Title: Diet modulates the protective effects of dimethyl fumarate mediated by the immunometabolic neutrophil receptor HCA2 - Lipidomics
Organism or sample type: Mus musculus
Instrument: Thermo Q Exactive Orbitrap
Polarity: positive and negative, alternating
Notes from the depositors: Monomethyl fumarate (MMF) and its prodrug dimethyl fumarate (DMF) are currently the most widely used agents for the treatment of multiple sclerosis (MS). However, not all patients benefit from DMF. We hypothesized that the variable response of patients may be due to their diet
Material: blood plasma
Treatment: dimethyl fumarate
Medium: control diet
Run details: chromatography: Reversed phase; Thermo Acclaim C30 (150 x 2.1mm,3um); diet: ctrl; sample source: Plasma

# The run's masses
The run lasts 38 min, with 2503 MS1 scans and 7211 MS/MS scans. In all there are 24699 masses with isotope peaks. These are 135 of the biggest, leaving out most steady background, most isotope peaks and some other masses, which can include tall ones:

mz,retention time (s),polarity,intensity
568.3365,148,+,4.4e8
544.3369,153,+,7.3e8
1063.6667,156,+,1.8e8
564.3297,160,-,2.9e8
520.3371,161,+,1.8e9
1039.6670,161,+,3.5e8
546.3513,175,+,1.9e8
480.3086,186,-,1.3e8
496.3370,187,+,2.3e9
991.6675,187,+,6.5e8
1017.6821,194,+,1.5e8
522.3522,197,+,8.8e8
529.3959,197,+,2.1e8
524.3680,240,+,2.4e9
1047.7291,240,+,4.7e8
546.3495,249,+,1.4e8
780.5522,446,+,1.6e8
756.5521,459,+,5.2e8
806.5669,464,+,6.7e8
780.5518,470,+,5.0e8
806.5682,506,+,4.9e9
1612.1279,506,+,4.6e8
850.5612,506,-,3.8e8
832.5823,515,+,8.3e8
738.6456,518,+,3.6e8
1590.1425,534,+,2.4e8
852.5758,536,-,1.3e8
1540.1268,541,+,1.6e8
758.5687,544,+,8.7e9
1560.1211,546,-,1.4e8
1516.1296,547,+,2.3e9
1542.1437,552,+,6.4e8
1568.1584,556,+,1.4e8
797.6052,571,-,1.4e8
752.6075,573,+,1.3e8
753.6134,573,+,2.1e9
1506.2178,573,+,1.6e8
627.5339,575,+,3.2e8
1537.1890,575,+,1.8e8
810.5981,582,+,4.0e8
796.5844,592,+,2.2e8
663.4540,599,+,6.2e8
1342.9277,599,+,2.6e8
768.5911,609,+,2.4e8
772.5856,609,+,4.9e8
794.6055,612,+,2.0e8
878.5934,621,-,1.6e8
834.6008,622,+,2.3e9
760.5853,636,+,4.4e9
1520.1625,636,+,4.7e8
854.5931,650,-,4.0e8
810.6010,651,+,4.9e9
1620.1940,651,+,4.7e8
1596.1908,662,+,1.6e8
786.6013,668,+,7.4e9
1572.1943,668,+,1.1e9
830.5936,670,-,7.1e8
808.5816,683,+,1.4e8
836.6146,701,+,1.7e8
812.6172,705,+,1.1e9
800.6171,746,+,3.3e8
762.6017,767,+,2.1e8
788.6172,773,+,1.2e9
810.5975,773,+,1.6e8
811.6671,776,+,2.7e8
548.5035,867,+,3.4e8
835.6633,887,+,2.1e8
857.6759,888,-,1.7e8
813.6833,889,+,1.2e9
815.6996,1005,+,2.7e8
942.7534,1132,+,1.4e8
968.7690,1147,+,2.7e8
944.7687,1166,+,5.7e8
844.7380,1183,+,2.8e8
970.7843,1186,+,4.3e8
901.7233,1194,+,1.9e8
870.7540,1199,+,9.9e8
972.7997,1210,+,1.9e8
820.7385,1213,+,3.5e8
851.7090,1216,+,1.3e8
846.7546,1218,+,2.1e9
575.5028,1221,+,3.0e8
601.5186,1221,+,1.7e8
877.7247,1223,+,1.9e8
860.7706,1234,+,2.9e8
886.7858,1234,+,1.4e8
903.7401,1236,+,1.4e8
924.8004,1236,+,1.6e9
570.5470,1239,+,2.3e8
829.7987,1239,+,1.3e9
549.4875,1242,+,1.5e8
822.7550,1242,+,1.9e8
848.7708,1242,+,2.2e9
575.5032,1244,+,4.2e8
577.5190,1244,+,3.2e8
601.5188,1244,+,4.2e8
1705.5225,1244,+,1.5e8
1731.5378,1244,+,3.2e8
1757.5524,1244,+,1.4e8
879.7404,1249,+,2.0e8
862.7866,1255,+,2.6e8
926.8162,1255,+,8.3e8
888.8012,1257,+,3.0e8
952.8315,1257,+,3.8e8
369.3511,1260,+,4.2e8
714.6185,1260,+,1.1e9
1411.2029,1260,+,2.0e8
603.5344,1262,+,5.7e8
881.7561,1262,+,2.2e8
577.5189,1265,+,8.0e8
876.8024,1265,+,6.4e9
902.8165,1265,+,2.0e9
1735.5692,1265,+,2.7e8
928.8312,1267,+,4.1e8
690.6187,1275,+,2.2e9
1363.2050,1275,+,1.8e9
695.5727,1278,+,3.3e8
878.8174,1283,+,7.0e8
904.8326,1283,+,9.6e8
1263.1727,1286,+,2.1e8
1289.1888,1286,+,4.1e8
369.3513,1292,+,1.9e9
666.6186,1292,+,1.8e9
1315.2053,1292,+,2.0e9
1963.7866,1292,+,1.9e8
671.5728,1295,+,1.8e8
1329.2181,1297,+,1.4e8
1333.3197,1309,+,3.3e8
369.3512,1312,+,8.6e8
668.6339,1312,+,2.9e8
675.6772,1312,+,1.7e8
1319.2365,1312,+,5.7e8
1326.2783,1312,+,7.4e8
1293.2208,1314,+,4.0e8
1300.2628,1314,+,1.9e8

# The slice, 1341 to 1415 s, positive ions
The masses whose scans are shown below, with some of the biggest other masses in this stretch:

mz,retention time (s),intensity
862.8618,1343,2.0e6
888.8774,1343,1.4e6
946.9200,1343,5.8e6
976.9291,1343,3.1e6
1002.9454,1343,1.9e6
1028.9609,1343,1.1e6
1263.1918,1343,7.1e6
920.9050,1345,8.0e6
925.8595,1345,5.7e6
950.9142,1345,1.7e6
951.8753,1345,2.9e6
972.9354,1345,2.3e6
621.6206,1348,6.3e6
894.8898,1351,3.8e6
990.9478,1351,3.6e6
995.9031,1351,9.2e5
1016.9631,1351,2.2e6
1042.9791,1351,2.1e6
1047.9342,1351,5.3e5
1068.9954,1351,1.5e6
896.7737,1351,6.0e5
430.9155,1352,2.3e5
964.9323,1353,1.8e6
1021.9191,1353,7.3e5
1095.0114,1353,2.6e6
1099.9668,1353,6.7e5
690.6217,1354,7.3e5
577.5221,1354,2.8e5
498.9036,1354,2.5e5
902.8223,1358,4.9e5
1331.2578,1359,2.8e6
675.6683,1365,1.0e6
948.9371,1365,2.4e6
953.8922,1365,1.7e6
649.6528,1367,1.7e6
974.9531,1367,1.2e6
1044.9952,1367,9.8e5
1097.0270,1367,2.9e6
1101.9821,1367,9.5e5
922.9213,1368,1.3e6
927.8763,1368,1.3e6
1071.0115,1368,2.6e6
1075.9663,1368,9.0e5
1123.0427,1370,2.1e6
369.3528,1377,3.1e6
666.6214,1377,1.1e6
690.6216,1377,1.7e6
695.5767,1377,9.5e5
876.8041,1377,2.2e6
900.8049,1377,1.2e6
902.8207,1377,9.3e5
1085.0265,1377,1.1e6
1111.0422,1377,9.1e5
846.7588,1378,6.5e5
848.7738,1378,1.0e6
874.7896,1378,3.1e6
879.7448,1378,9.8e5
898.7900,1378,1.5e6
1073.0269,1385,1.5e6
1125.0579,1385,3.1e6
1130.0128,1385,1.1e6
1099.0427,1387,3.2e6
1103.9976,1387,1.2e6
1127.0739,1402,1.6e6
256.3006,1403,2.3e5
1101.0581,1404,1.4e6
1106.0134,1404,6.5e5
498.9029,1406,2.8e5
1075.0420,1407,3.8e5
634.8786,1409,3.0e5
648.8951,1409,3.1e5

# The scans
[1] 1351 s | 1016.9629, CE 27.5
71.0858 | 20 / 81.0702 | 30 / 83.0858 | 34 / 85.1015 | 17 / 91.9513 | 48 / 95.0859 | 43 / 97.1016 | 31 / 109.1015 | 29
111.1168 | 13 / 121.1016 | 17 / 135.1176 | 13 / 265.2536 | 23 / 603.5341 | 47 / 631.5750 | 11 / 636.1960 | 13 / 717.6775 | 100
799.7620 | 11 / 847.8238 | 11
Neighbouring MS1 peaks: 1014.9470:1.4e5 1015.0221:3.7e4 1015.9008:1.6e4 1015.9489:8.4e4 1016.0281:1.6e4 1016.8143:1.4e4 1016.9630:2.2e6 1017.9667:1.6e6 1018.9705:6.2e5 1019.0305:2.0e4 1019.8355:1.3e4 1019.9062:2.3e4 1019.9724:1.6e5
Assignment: triacylglycerol; TG 62:2; C65H122O6; [M+NH4]+.
Fragment ions: 71.0858: C5H11+; 81.0702: C6H9+; 83.0858: C6H11+; 85.1015: C6H13+; 95.0859: C7H11+; 97.1016: C7H13+; 109.1015: C8H13+; 111.1168: C8H15+; 121.1016: C9H13+; 135.1176: C10H15+; 265.2536: C18H33O+; 603.5341: C39H71O4+; 717.6775: C47H89O4+; 799.7620: C53H99O4+

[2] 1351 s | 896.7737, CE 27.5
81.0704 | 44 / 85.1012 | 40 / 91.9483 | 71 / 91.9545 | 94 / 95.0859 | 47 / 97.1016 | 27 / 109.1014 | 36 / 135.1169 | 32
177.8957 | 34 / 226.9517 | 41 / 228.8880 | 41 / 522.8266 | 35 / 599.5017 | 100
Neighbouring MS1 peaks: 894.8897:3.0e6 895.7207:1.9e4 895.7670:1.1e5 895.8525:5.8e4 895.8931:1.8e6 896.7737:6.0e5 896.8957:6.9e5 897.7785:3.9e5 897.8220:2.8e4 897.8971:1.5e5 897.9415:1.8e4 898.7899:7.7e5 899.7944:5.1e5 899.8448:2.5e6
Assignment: Ion formula probably C57H102NO6+. Confidence 0.51. The spectrum may be mixed.
Fragment ions: 81.0704: C6H9+; 85.1012: C6H13+; 95.0859: C7H11+; 97.1016: C7H13+; 109.1014: C8H13+; 135.1169: C10H15+; 599.5017: C39H67O4+

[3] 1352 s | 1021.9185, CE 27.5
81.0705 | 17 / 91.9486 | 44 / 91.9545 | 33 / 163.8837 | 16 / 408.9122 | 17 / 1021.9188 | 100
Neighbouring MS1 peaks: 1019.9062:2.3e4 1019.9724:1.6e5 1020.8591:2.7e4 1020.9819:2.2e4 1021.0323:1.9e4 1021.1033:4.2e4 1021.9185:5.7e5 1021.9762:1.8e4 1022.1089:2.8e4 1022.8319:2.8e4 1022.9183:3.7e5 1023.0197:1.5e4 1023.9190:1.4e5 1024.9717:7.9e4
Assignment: Comes out with scan 1, and together they fit one molecule, C65H122O6, as [M+NH4]+ there and [M+Na]+ here. The ion is then C65H122NaO6+.

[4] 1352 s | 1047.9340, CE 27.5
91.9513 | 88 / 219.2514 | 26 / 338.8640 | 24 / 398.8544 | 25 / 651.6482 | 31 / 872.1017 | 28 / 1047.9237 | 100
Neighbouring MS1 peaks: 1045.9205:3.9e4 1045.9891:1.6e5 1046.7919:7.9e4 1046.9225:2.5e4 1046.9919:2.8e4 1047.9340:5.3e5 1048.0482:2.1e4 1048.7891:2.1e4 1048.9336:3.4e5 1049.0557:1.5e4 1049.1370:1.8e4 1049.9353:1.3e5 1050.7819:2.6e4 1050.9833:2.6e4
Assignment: Ion formula probably C67H124NaO6+. This ion alone may not settle the call. Some main peaks are unassigned, so the spectrum may be mixed.

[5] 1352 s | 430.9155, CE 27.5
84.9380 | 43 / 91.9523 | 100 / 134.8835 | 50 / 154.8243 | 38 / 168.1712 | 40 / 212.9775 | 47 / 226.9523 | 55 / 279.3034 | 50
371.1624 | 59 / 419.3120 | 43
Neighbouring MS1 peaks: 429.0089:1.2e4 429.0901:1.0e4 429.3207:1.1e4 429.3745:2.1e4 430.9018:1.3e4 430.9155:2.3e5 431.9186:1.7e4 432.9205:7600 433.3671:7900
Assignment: Reads as salt cluster ion. Confidence 0.65.

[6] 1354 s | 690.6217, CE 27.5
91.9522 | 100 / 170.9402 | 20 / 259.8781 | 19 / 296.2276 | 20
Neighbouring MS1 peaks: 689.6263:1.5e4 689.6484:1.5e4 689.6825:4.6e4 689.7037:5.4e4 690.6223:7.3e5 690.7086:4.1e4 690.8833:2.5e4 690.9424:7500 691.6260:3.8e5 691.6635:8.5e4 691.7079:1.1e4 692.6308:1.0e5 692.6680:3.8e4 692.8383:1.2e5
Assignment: Reads as inorganic or metal-containing ion. Confidence 0.65.

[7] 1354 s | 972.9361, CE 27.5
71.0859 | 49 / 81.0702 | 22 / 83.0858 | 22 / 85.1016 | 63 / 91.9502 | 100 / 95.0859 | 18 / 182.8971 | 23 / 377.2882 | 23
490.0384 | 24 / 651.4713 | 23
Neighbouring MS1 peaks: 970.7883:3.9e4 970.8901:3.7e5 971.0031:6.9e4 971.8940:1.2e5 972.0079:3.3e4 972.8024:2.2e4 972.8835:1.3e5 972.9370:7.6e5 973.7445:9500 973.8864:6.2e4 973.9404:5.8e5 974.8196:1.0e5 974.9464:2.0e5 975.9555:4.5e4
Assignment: Small ions: 95.0859 C7H11+, 85.1016 C6H13+, 83.0858 C6H11+, 81.0702 C6H9+, 71.0859 C5H11+.

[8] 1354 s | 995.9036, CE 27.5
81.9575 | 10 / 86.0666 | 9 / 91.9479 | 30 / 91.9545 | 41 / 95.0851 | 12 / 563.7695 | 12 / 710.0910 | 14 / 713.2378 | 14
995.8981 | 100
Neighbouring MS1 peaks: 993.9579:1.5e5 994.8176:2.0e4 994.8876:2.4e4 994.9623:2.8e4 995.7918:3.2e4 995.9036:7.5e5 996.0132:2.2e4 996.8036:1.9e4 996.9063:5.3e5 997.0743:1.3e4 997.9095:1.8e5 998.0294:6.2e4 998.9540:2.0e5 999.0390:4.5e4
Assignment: Ion formula probably C63H120NaO6+. This ion alone may not settle the call.

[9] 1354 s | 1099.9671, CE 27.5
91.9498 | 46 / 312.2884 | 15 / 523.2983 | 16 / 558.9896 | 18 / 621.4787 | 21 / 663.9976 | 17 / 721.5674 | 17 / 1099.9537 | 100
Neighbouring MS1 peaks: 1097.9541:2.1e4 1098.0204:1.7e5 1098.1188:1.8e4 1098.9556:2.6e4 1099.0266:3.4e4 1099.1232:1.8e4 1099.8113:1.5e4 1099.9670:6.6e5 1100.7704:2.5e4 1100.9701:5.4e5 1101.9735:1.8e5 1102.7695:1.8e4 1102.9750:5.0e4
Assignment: Composition C71H128NaO6+; not identified further. This ion alone may not settle the call. Some main peaks are unassigned, so the spectrum may be mixed.

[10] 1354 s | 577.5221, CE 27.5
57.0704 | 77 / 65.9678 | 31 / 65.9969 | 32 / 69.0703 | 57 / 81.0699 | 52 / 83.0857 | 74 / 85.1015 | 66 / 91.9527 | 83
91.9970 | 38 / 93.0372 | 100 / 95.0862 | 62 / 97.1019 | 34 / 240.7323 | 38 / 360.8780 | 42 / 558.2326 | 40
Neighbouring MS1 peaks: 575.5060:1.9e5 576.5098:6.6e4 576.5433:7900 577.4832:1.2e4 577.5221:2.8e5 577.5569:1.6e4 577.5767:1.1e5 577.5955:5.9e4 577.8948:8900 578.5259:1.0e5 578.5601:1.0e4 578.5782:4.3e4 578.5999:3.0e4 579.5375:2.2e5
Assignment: Composition C37H69O4+; not identified further. Confidence 0.97. Class: Glycerolipids. A better scan would help confirm this.
Fragment ions: 57.0704: C4H9+; 69.0703: C5H9+; 81.0699: C6H9+; 83.0857: C6H11+; 85.1015: C6H13+; 95.0862: C7H11+; 97.1019: C7H13+

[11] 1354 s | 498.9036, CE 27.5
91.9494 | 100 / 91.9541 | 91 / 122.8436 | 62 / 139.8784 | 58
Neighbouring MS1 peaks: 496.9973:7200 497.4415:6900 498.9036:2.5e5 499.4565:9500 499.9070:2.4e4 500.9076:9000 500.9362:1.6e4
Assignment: Reads as salt cluster ion. Confidence 0.65.

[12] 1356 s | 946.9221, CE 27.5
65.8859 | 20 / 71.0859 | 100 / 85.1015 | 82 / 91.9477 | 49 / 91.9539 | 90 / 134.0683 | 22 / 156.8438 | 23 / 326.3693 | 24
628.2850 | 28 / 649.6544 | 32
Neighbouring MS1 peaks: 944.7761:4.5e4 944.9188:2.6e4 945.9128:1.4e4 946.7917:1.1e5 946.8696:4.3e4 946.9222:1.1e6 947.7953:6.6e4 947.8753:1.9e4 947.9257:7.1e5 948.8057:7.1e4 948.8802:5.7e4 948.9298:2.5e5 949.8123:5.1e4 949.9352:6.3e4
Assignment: Ion formula probably C61H120NO5+. This ion alone may not settle the call. Some main peaks are unassigned, so the spectrum may be mixed.

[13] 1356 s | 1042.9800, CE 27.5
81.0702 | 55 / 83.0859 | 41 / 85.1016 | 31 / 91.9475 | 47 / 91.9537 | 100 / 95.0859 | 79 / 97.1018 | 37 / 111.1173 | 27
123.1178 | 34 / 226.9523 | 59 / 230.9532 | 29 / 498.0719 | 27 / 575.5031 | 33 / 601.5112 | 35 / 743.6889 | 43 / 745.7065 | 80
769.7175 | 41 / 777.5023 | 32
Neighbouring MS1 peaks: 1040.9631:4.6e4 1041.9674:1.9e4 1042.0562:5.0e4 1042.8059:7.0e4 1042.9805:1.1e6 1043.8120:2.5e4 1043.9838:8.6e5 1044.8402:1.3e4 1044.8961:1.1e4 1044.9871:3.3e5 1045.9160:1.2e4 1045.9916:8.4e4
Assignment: Ion formula probably C67H128NO6+. A better scan would help confirm this. Confidence 0.81.
Fragment ions: 81.0702: C6H9+; 83.0859: C6H11+; 85.1016: C6H13+; 95.0859: C7H11+; 97.1018: C7H13+; 111.1173: C8H15+; 123.1178: C9H15+; 575.5031: C37H67O4+; 601.5112: C38H67NO4+•; 743.6889: C49H91O4+; 745.7065: C49H93O4+

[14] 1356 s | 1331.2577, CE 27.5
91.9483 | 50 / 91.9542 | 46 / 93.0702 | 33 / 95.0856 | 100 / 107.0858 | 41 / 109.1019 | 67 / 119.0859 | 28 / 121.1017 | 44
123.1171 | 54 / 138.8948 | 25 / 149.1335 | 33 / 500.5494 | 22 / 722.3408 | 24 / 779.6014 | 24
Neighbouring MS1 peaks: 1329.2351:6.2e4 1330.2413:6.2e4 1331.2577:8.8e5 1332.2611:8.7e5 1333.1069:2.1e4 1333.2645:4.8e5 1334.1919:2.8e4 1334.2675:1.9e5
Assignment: Small ions: 149.1335 C11H17+, 123.1171 C9H15+, 121.1017 C9H13+, 119.0859 C9H11+, 109.1019 C8H13+, 107.0858 C8H11+, 95.0856 C7H11+, 93.0702 C7H9+.

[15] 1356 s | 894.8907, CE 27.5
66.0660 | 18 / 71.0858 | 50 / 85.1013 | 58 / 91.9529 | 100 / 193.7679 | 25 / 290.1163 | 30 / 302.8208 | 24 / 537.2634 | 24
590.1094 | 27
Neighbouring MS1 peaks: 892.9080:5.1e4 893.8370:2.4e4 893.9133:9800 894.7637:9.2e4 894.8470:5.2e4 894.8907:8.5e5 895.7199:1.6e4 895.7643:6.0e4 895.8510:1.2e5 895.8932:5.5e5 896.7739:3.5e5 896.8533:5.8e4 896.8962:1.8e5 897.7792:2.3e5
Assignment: Small ions: 85.1013 C6H13+, 71.0858 C5H11+.

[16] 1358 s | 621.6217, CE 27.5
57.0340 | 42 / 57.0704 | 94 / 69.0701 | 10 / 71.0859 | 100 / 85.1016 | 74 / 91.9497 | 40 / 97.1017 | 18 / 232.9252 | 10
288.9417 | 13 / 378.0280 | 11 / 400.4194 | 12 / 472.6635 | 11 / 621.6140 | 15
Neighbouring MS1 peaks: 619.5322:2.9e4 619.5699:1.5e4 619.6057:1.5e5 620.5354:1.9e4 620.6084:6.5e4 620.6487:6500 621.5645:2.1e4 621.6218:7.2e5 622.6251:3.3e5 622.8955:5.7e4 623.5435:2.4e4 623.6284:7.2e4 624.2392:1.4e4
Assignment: Small ions: 97.1017 C7H13+, 85.1016 C6H13+, 71.0859 C5H11+, 69.0701 C5H9+, 57.0704 C4H9+, 57.0340 C3H5O+. Formula candidates: C41H81O3+ 0.21.

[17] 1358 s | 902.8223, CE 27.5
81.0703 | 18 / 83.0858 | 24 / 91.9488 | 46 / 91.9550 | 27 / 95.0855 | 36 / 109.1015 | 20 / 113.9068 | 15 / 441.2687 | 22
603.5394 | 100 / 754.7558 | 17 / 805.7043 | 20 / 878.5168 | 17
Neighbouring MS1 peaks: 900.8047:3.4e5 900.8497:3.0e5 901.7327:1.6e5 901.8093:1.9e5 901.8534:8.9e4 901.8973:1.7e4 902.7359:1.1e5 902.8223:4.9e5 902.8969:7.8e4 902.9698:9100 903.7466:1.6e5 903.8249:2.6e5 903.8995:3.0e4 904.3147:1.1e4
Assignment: Ion C57H108NO6+, likely [M+NH4]+ of C57H104O6; structure open. Confidence 0.89. Class: Glycerolipids. A better scan would help confirm this.
Fragment ions: 81.0703: C6H9+; 83.0858: C6H11+; 95.0855: C7H11+; 109.1015: C8H13+; 603.5394: C39H71O4+; 754.7558: C52H98O2+•

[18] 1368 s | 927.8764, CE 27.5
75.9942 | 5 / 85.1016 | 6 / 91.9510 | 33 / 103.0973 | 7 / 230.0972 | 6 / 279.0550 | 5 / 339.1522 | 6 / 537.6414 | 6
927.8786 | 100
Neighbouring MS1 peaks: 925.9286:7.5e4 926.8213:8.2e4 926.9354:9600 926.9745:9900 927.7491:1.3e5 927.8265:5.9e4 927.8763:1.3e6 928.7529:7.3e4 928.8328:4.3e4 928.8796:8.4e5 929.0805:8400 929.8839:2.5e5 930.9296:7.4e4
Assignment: Small ions: 103.0973 C3H11N4+, 85.1016 C6H13+.

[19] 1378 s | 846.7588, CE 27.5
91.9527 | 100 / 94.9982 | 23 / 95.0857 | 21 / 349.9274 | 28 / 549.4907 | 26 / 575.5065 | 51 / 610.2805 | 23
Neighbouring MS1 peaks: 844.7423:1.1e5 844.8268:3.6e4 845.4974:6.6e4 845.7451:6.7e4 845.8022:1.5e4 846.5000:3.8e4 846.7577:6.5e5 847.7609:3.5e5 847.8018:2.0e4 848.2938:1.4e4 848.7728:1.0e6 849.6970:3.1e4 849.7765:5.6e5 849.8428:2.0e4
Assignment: Ion formula probably C53H100NO6+. This spectrum alone may not be enough to confirm it. Some main peaks are unassigned, so the spectrum may be mixed.

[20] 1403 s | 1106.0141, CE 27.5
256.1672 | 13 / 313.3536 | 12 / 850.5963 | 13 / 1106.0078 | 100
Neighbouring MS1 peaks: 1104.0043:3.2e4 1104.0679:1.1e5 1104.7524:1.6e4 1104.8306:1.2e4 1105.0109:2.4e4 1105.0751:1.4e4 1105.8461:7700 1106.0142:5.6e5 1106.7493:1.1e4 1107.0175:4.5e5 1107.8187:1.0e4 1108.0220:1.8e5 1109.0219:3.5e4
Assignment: Ion formula probably C71H134NaO6+. This ion alone may not settle the call.

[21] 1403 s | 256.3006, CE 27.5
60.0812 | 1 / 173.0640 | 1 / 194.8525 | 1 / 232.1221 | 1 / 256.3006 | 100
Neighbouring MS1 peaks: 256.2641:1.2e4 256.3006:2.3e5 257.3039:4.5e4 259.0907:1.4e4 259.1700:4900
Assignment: Ion formula probably C17H38N+.

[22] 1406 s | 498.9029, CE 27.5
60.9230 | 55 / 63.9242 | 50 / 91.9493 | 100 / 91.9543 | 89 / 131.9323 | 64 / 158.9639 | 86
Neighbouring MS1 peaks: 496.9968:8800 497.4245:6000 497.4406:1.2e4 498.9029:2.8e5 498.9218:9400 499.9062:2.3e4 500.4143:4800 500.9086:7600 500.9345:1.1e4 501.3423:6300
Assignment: Reads as salt cluster ion. Confidence 0.65.

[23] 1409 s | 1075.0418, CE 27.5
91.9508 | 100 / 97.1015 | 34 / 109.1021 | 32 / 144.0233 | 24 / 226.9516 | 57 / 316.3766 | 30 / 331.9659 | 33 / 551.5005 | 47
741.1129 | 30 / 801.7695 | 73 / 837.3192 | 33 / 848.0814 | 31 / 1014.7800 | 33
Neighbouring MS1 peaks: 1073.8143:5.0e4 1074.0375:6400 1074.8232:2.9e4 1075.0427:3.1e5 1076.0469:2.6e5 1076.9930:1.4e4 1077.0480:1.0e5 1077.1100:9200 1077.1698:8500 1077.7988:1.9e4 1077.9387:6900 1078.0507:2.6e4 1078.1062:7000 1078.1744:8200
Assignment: Small ions: 109.1021 C8H13+, 97.1015 C7H13+.

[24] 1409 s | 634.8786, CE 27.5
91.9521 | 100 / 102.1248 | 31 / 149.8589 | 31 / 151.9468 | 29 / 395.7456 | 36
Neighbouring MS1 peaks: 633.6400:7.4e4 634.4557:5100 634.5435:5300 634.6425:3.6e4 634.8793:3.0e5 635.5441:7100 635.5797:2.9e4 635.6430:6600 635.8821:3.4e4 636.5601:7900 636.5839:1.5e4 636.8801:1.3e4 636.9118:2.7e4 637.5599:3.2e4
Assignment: Reads as salt cluster ion. Confidence 0.65.

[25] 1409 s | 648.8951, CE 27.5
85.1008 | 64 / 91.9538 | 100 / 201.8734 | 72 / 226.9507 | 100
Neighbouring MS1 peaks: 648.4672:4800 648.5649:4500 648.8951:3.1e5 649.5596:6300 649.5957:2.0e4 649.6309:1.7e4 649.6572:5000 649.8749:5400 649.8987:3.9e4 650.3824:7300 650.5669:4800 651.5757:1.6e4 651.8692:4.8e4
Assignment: Reads as inorganic or metal-containing ion. Confidence 0.65.

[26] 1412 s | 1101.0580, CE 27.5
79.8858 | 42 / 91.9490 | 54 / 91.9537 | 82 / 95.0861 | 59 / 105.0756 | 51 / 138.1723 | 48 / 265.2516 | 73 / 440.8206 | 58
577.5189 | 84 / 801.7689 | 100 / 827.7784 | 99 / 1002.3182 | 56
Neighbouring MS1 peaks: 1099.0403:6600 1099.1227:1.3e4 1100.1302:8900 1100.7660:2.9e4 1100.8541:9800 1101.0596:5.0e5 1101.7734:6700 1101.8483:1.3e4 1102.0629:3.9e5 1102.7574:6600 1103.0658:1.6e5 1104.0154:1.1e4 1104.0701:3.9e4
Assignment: Composition C71H138NO6+; not identified further. A better scan would help confirm this. Some main peaks are unassigned, so the spectrum may be mixed.

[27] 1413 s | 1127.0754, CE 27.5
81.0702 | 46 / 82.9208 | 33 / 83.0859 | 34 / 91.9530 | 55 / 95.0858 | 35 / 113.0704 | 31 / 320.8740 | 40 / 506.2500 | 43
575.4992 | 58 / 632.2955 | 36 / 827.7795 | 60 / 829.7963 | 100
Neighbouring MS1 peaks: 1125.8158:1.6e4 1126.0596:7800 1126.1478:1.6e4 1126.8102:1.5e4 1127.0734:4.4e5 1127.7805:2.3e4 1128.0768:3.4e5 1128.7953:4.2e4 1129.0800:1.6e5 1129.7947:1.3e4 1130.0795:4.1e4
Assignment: Composition C73H140NO6+; not identified further. A better scan would help confirm this.

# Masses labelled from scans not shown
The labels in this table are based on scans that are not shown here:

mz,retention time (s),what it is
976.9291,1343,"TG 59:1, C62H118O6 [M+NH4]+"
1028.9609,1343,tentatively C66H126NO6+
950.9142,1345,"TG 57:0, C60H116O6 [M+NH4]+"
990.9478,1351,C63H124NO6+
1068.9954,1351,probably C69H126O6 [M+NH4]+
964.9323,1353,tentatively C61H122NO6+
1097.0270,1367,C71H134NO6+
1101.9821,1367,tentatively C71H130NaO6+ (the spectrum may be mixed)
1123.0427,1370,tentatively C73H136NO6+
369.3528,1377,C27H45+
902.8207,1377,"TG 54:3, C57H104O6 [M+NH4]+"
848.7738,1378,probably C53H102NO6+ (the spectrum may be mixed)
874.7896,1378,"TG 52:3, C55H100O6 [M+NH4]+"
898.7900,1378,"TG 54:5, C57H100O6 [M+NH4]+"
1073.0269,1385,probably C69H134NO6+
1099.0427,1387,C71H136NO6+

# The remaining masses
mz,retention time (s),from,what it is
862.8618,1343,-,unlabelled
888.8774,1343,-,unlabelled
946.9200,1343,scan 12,tentatively C61H120NO5+ (the spectrum may be mixed)
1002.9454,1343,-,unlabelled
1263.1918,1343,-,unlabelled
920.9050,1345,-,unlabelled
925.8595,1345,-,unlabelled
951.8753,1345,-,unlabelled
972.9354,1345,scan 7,unlabelled
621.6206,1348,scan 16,unlabelled
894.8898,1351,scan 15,unlabelled
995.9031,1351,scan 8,tentatively C63H120NaO6+
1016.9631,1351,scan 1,"TG 62:2, C65H122O6 [M+NH4]+"
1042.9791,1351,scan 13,tentatively C67H128NO6+
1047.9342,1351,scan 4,tentatively C67H124NaO6+ (the spectrum may be mixed)
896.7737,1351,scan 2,tentatively C57H102NO6+ (the spectrum may be mixed)
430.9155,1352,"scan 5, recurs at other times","probably a salt cluster ion (perhaps background, or a peak's tail)"
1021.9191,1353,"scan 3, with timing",probably [M+Na]+ of the molecule that gives 1016.9631 (TG 62:2)
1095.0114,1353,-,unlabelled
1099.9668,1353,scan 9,probably C71H128NaO6+ (the spectrum may be mixed)
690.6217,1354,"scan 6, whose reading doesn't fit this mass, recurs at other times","unlabelled (perhaps background, or a peak's tail)"
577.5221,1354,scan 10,probably C37H69O4+
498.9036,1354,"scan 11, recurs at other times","probably a salt cluster ion (perhaps background, or a peak's tail)"
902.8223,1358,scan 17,probably C57H104O6 [M+NH4]+
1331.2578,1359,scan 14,unlabelled
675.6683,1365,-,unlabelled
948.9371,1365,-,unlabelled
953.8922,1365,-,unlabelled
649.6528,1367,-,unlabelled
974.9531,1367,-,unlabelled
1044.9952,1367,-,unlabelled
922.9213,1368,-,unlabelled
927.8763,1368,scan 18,unlabelled
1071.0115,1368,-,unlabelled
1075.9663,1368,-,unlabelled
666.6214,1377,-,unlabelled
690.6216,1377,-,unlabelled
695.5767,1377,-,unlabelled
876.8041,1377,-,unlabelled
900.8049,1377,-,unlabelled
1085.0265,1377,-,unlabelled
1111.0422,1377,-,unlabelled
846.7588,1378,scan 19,tentatively C53H100NO6+ (the spectrum may be mixed)
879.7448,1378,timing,probably [M+Na]+ of the molecule that gives 874.7896 (TG 52:3)
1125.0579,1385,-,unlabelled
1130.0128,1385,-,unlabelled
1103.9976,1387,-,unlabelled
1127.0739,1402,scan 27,probably C73H140NO6+
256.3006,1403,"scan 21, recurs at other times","tentatively C17H38N+ (perhaps background, or a peak's tail)"
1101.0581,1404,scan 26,probably C71H138NO6+ (the spectrum may be mixed)
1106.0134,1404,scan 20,tentatively C71H134NaO6+
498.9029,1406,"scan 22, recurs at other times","probably a salt cluster ion (perhaps background, or a peak's tail)"
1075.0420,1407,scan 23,unlabelled
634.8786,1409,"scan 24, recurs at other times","probably a salt cluster ion (perhaps background, or a peak's tail)"
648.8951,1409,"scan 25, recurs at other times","probably an inorganic or metal-containing ion (perhaps background, or a peak's tail)"

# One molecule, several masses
- At 1351 s, 2 masses probably come from one molecule, TG 62:2 (C65H122O6): 1016.9631 [M+NH4]+ and 1021.9191 [M+Na]+.
- At 1378 s, 2 masses probably come from one molecule, TG 52:3 (C55H100O6): 874.7896 [M+NH4]+ and 879.7448 [M+Na]+.